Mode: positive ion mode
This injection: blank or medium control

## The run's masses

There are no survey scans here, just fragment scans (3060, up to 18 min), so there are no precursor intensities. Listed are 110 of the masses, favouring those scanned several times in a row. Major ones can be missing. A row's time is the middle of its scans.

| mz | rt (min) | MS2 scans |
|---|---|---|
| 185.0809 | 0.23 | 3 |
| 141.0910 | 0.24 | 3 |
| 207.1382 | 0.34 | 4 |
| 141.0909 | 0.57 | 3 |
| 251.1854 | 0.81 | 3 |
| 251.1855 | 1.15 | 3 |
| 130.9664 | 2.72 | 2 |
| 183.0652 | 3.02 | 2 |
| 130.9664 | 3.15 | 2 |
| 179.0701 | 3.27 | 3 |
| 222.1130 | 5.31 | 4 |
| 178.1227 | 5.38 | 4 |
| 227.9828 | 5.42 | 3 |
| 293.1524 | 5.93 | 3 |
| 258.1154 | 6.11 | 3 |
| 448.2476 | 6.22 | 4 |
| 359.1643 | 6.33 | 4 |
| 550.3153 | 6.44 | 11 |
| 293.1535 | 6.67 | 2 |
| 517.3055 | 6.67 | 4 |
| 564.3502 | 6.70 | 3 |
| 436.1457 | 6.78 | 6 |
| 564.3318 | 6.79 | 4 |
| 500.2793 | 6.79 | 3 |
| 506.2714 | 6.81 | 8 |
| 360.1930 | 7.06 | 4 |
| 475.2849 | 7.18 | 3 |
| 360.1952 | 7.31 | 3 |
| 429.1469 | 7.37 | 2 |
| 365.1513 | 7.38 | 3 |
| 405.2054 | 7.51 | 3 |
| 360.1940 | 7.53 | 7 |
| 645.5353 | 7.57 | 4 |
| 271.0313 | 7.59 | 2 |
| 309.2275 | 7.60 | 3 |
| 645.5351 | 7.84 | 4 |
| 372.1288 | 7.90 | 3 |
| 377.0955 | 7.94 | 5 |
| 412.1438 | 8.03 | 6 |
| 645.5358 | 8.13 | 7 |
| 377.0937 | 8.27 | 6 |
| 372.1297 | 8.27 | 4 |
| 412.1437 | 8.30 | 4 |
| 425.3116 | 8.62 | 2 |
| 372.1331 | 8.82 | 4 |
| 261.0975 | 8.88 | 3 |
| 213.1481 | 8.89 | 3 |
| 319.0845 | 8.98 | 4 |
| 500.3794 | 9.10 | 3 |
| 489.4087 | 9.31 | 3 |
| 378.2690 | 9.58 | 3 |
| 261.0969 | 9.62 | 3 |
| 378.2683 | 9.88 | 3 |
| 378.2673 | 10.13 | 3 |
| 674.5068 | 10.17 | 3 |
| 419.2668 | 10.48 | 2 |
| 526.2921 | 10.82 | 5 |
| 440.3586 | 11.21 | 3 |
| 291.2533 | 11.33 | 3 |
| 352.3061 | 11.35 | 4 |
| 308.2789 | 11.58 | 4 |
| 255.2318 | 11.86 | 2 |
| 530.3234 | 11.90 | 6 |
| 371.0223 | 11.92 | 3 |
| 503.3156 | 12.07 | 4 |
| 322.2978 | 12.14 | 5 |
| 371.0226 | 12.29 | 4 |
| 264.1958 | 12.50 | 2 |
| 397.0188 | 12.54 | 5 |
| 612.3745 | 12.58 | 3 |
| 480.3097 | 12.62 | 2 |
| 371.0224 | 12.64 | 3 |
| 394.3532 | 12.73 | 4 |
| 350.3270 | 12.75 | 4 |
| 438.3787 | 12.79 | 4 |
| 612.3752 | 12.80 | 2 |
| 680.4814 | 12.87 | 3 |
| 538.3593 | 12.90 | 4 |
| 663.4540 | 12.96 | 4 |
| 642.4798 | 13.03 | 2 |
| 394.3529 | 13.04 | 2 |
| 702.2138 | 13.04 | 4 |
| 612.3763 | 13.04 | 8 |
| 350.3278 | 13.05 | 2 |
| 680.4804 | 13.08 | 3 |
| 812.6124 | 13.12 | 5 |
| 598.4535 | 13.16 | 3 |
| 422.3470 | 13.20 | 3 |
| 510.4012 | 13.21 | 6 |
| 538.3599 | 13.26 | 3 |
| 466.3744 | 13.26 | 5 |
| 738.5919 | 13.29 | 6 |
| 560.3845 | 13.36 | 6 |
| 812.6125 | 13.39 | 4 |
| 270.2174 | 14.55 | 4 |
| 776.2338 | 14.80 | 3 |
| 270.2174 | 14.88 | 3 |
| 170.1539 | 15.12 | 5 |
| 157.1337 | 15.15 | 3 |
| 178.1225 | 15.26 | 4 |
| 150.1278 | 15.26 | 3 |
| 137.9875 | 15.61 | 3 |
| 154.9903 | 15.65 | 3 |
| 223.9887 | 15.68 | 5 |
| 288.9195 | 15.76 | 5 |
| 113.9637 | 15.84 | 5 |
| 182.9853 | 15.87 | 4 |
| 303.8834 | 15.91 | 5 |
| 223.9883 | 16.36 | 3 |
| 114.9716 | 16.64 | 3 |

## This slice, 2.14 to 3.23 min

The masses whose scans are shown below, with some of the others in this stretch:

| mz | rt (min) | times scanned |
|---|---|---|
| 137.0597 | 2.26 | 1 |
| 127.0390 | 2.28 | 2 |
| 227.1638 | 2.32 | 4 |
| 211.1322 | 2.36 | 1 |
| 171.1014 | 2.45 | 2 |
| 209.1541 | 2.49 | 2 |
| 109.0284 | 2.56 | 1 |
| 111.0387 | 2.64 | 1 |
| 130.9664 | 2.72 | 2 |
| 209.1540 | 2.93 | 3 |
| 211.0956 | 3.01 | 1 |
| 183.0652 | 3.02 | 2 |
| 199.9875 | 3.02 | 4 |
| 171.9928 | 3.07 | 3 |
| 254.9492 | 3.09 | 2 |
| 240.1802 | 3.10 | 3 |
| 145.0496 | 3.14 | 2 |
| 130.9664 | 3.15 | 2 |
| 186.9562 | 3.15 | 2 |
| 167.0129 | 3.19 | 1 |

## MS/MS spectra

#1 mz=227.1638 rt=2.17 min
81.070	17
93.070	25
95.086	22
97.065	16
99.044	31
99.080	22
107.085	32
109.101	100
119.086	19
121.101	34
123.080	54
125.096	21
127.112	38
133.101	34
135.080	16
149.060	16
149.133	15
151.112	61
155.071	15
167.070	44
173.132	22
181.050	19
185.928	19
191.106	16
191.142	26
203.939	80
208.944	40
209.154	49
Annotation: Likely formula C13H22O3 ([M+H]+, ion C13H23O3+). Estimated probability 0.93.
Annotated peaks: m/z 209.154 C13H21O2+ (H2O lost) | m/z 191.142 C13H19O+ (2 H2O lost) | m/z 173.132 C13H17+ (3 H2O lost) | m/z 155.071 C8H11O3+ (C5H12 lost) | m/z 151.112 C10H15O+ (C3H8O2 lost) | m/z 149.133 C11H17+ (C2H6O3 lost) | m/z 133.101 C10H13+ | m/z 127.112 C8H15O+ | m/z 125.096 C8H13O+ | m/z 123.080 C8H11O+ | m/z 121.101 C9H13+ | m/z 119.086 C9H11+ | m/z 109.101 C8H13+ | m/z 107.085 C8H11+ | m/z 99.080 C6H11O+ | m/z 99.044 C5H7O2+ | m/z 97.065 C6H9O+ | m/z 95.086 C7H11+ | m/z 93.070 C7H9+ | m/z 81.070 C6H9+

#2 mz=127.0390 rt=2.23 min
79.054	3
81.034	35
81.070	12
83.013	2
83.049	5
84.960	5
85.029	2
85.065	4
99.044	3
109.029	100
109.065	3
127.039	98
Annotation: The ion is C6H7O3+. Estimated probability 1.00.
Annotated peaks: m/z 127.039 C6H7O3+ (precursor) | m/z 109.029 C6H5O2+ (H2O lost) | m/z 83.049 C5H7O+ (CO2 lost) | m/z 81.034 C5H5O+ (CH2O2 lost)

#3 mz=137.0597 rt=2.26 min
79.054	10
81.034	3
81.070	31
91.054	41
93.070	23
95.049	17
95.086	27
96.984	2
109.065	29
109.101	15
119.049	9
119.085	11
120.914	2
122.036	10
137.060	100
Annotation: The ion is C8H9O2+. Estimated probability 1.00.
Annotated peaks: m/z 137.060 C8H9O2+ (precursor) | m/z 119.049 C8H7O+ (H2O lost) | m/z 109.065 C7H9O+ (CO lost) | m/z 95.049 C6H7O+ (C2H2O lost) | m/z 93.070 C7H9+ (CO2 lost) | m/z 91.054 C7H7+ (CH2O2 lost) | m/z 81.070 C6H9+ (C2O2 lost) | m/z 81.034 C5H5O+ (C3H4O lost) | m/z 79.054 C6H7+ (C2H2O2 lost)

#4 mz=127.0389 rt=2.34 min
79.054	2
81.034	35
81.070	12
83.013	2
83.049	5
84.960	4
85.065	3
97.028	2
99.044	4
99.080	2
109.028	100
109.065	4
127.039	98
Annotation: The ion is C6H7O3+. Estimated probability 1.00.
Annotated peaks: m/z 127.039 C6H7O3+ (precursor) | m/z 109.028 C6H5O2+ (H2O lost) | m/z 83.049 C5H7O+ (CO2 lost) | m/z 81.034 C5H5O+ (CH2O2 lost)

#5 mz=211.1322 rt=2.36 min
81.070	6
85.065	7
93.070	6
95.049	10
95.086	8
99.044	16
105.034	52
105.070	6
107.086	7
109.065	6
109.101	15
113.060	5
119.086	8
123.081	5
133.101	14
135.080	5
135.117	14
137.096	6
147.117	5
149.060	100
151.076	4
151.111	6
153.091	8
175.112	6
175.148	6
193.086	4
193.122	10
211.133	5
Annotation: The ion is C12H19O3+. Estimated probability 0.92.
Annotated peaks: m/z 211.133 C12H19O3+ (precursor) | m/z 193.122 C12H17O2+ (H2O lost) | m/z 175.112 C12H15O+ (2 H2O lost) | m/z 153.091 C9H13O2+ (C3H6O lost) | m/z 151.111 C10H15O+ (C2H4O2 lost) | m/z 151.076 C9H11O2+ (C3H8O lost) | m/z 149.060 C9H9O2+ | m/z 147.117 C11H15+ (CH2O2 + H2O lost) | m/z 137.096 C9H13O+ (C3H6O2 lost) | m/z 135.117 C10H15+ (C2H4O3 lost) | m/z 135.080 C9H11O+ (C3H8O2 lost) | m/z 133.101 C10H13+ (C2H6O3 lost) | m/z 123.081 C8H11O+ (C4H8O2 lost) | m/z 119.086 C9H11+ (C3H8O3 lost) | m/z 113.060 C6H9O2+ (C6H10O lost) | m/z 109.101 C8H13+ | m/z 109.065 C7H9O+ | m/z 107.086 C8H11+ | m/z 105.070 C8H9+ | m/z 105.034 C7H5O+ | m/z 99.044 C5H7O2+ | m/z 95.086 C7H11+ | m/z 95.049 C6H7O+ | m/z 93.070 C7H9+ | m/z 85.065 C5H9O+ | m/z 81.070 C6H9+

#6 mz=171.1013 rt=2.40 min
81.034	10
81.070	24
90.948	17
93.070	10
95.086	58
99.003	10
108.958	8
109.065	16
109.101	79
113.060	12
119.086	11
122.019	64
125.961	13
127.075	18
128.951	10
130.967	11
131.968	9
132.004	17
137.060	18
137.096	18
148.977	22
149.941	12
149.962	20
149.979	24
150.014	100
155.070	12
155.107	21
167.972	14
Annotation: Tentative composition C9H15O3+. Much of the strong signal is not assigned to this ion.

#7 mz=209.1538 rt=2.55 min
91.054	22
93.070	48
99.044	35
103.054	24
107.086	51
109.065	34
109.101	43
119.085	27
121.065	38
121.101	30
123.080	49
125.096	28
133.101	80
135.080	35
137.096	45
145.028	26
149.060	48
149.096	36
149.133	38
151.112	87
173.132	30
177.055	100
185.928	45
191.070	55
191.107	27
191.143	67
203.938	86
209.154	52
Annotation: The ion is C13H21O2+. Estimated probability 0.99.
Annotated peaks: m/z 209.154 C13H21O2+ (precursor) | m/z 191.143 C13H19O+ (H2O lost) | m/z 173.132 C13H17+ (2 H2O lost) | m/z 151.112 C10H15O+ (C3H6O lost) | m/z 149.133 C11H17+ (C2H4O2 lost) | m/z 149.096 C10H13O+ (C3H8O lost) | m/z 137.096 C9H13O+ (C4H8O lost) | m/z 135.080 C9H11O+ (C4H10O lost) | m/z 133.101 C10H13+ (C3H8O2 lost) | m/z 125.096 C8H13O+ (C5H8O lost) | m/z 123.080 C8H11O+ (C5H10O lost) | m/z 121.101 C9H13+ (C4H8O2 lost) | m/z 121.065 C8H9O+ (C5H12O lost) | m/z 119.085 C9H11+ (C4H10O2 lost) | m/z 109.101 C8H13+ | m/z 109.065 C7H9O+ | m/z 107.086 C8H11+ | m/z 103.054 C8H7+ | m/z 99.044 C5H7O2+ | m/z 93.070 C7H9+ | m/z 91.054 C7H7+

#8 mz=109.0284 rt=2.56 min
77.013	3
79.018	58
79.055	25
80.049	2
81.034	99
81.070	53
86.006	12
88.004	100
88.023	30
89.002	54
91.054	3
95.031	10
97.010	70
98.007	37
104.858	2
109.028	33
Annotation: Likely formula C6H4O2 ([M+H]+, ion C6H5O2+).

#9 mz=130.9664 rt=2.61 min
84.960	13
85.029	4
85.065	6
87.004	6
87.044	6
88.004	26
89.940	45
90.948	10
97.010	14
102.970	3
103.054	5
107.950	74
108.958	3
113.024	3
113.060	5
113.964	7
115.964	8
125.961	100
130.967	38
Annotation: Likely inorganic or metal-containing ion. Estimated probability 0.80.

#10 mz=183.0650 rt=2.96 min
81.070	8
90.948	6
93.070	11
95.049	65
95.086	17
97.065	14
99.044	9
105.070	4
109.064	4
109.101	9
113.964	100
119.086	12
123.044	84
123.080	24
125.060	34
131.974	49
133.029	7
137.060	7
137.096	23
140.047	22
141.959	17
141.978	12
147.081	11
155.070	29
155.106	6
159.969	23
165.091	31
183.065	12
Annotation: The ion is C9H11O4+. Estimated probability 1.00.
Annotated peaks: m/z 183.065 C9H11O4+ (precursor) | m/z 155.070 C8H11O3+ (CO lost) | m/z 137.060 C8H9O2+ (CH2O2 lost) | m/z 133.029 C8H5O2+ | m/z 125.060 C7H9O2+ (C2H2O2 lost) | m/z 123.044 C7H7O2+ (C2H4O2 lost) | m/z 99.044 C5H7O2+ (C4H4O2 lost) | m/z 97.065 C6H9O+ (C3H2O3 lost) | m/z 95.086 C7H11+ (C2O4 lost) | m/z 95.049 C6H7O+ (C3H4O3 lost) | m/z 93.070 C7H9+ (C2H2O4 lost) | m/z 81.070 C6H9+

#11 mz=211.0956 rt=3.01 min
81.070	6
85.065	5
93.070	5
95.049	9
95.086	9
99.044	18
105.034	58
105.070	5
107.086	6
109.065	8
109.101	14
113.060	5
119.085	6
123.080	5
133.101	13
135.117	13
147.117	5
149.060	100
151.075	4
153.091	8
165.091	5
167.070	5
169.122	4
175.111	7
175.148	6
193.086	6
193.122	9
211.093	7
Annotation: [M+H]+ of C11H14O4; a weak lead is 2-(2-Hydroxyethoxy)ethyl benzoate, O=C(OCCOCCO)c1ccccc1 or something close to it. Estimated probability 0.52.
Annotated peaks: m/z 193.086 C11H13O3+ (H2O lost) | m/z 167.070 C9H11O3+ (C2H4O lost) | m/z 165.091 C10H13O2+ (CH2O2 lost) | m/z 153.091 C9H13O2+ (C2H2O2 lost) | m/z 149.060 C9H9O2+ (C2H6O2 lost) | m/z 133.101 C10H13+ (CH2O4 lost) | m/z 123.080 C8H11O+ (C3H4O3 lost) | m/z 119.085 C9H11+ (C2H4O4 lost) | m/z 113.060 C6H9O2+ (C5H6O2 lost) | m/z 109.101 C8H13+ | m/z 109.065 C7H9O+ | m/z 107.086 C8H11+ | m/z 105.070 C8H9+ | m/z 105.034 C7H5O+ | m/z 99.044 C5H7O2+ | m/z 95.086 C7H11+ | m/z 95.049 C6H7O+ | m/z 93.070 C7H9+ | m/z 85.065 C5H9O+ | m/z 81.070 C6H9+
Candidates for C11H14O4 [M+H]+, with the chance of each: 2-(2-Hydroxyethoxy)ethyl benzoate, O=C(OCCOCCO)c1ccccc1 0.47 | none of these 0.53

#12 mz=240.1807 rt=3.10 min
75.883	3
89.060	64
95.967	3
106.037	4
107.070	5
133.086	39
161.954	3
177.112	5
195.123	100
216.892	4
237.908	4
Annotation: [M+NH4]+ of C10H22O5, probably 3,6,9,12-Tetraoxatetradecan-1-ol, CCOCCOCCOCCOCCO. Estimated probability 0.72.
Annotated peaks: m/z 195.123 C8H19O5+ (C2H7N lost) | m/z 177.112 C8H17O4+ | m/z 107.070 C4H11O3+ (piece *OCCOCCO) | m/z 89.060 C4H9O2+
Candidates for C10H22O5 [M+NH4]+, with the chance of each: 3,6,9,12-Tetraoxatetradecan-1-ol, CCOCCOCCOCCOCCO 0.72 | none of these 0.28

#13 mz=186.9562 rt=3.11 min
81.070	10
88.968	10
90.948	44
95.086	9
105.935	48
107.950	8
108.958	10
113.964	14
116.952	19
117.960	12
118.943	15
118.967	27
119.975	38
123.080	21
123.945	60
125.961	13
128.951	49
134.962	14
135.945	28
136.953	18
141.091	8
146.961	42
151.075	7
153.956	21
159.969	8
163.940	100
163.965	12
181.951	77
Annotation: Likely inorganic or metal-containing ion. Estimated probability 0.80.

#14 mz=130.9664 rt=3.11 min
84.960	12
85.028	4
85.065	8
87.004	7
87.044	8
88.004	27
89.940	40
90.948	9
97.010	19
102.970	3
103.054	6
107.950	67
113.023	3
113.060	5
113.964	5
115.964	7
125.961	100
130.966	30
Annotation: Likely inorganic or metal-containing ion. Estimated probability 0.80.

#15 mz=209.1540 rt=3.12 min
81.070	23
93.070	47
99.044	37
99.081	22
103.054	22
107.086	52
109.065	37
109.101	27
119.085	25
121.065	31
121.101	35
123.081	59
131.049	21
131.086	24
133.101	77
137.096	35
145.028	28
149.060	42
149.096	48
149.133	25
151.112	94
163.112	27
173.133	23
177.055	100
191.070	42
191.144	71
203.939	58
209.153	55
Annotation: The ion is C13H21O2+. Estimated probability 1.00.
Annotated peaks: m/z 209.153 C13H21O2+ (precursor) | m/z 191.144 C13H19O+ (H2O lost) | m/z 173.133 C13H17+ (2 H2O lost) | m/z 163.112 C11H15O+ (C2H6O lost) | m/z 151.112 C10H15O+ (C3H6O lost) | m/z 149.133 C11H17+ (C2H4O2 lost) | m/z 149.096 C10H13O+ (C3H8O lost) | m/z 137.096 C9H13O+ (C4H8O lost) | m/z 133.101 C10H13+ (C3H8O2 lost) | m/z 131.086 C10H11+ | m/z 123.081 C8H11O+ (C5H10O lost) | m/z 121.101 C9H13+ (C4H8O2 lost) | m/z 121.065 C8H9O+ (C5H12O lost) | m/z 119.085 C9H11+ (C4H10O2 lost) | m/z 109.101 C8H13+ | m/z 109.065 C7H9O+ | m/z 107.086 C8H11+ | m/z 103.054 C8H7+ | m/z 99.081 C6H11O+ | m/z 99.044 C5H7O2+ | m/z 93.070 C7H9+ | m/z 81.070 C6H9+

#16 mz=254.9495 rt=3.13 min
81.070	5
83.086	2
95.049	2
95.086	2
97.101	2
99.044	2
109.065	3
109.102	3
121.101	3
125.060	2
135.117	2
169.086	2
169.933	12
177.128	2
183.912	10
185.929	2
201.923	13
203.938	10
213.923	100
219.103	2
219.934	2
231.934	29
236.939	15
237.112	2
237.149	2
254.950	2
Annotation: Likely inorganic or metal-containing ion. Estimated probability 0.80.

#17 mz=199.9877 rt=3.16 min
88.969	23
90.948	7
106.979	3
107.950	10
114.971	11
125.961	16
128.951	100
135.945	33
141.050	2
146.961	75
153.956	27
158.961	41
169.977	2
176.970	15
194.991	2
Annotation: Likely inorganic or metal-containing ion. Estimated probability 0.80.

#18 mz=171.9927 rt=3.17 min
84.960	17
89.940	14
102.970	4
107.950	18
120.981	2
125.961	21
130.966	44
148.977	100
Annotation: Likely inorganic or metal-containing ion. Estimated probability 0.80.

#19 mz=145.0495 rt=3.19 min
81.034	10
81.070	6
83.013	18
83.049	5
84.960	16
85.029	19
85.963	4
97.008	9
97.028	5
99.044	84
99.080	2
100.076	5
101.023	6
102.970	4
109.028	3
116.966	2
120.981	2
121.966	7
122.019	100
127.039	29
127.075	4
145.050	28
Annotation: The ion is C6H9O4+. Estimated probability 1.00.
Annotated peaks: m/z 145.050 C6H9O4+ (precursor) | m/z 127.039 C6H7O3+ (H2O lost) | m/z 101.023 C4H5O3+ (C2H4O lost) | m/z 99.044 C5H7O2+ (CH2O2 lost) | m/z 97.028 C5H5O2+ (CH4O2 lost) | m/z 85.029 C4H5O2+ (C2H4O2 lost) | m/z 83.049 C5H7O+ (CH2O3 lost) | m/z 83.013 C4H3O2+ (C2H6O2 lost) | m/z 81.034 C5H5O+ (CH2O2 + H2O lost)

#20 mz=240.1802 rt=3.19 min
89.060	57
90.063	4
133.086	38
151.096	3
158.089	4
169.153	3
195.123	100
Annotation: [M+NH4]+ of C10H22O5, probably 3,6,9,12-Tetraoxatetradecan-1-ol, CCOCCOCCOCCOCCO. Estimated probability 0.72. Likely class: Organooxygen compounds.
Annotated peaks: m/z 195.123 C8H19O5+ (C2H7N lost) | m/z 89.060 C4H9O2+
Candidates for C10H22O5 [M+NH4]+, with the chance of each: 3,6,9,12-Tetraoxatetradecan-1-ol, CCOCCOCCOCCOCCO 0.72 | none of these 0.28

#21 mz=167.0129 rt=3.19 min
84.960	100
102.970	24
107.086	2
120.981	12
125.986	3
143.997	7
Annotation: Likely inorganic or metal-containing ion. Estimated probability 0.80.

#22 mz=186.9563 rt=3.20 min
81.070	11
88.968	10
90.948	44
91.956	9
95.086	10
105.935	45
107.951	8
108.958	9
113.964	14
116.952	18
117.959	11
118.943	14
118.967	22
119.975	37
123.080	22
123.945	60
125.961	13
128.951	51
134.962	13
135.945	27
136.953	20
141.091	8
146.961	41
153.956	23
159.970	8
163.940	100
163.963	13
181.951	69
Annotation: Likely inorganic or metal-containing ion. Estimated probability 0.80.

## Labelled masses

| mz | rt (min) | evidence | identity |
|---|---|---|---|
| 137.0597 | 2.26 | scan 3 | C8H9O2+ |
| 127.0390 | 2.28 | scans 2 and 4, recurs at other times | C6H7O3+ (perhaps background, or a peak's tail) |
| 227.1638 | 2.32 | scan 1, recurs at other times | probably C13H22O3 [M+H]+ (perhaps background, or a peak's tail) |
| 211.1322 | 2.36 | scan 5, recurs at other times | C12H19O3+ (perhaps background, or a peak's tail) |
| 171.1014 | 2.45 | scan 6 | tentatively C9H15O3+ (the spectrum may be mixed) |
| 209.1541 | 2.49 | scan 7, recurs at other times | C13H21O2+ (perhaps background, or a peak's tail) |
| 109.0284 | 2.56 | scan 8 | probably C6H4O2 [M+H]+ |
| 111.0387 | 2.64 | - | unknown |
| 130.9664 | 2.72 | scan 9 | probably an inorganic or metal-containing ion |
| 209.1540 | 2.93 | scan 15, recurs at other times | C13H21O2+ (perhaps background, or a peak's tail) |
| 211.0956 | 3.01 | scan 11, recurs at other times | tentatively 2-(2-Hydroxyethoxy)ethyl benzoate or an isomer, C11H14O4 [M+H]+, usually a lab contaminant (perhaps background, or a peak's tail) |
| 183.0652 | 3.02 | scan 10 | C9H11O4+ |
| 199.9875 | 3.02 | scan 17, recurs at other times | probably an inorganic or metal-containing ion (perhaps background, or a peak's tail) |
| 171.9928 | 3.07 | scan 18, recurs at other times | probably an inorganic or metal-containing ion (perhaps background, or a peak's tail) |
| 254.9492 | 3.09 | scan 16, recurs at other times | probably an inorganic or metal-containing ion (perhaps background, or a peak's tail) |
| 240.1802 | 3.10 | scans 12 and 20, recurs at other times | likely 3,6,9,12-Tetraoxatetradecan-1-ol, C10H22O5 [M+NH4]+, usually a lab contaminant (perhaps background, or a peak's tail) |
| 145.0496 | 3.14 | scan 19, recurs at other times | C6H9O4+ (perhaps background, or a peak's tail) |
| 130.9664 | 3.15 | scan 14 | probably an inorganic or metal-containing ion |
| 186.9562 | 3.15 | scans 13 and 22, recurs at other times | probably an inorganic or metal-containing ion (perhaps background, or a peak's tail) |
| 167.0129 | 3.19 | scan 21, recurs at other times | probably an inorganic or metal-containing ion (perhaps background, or a peak's tail) |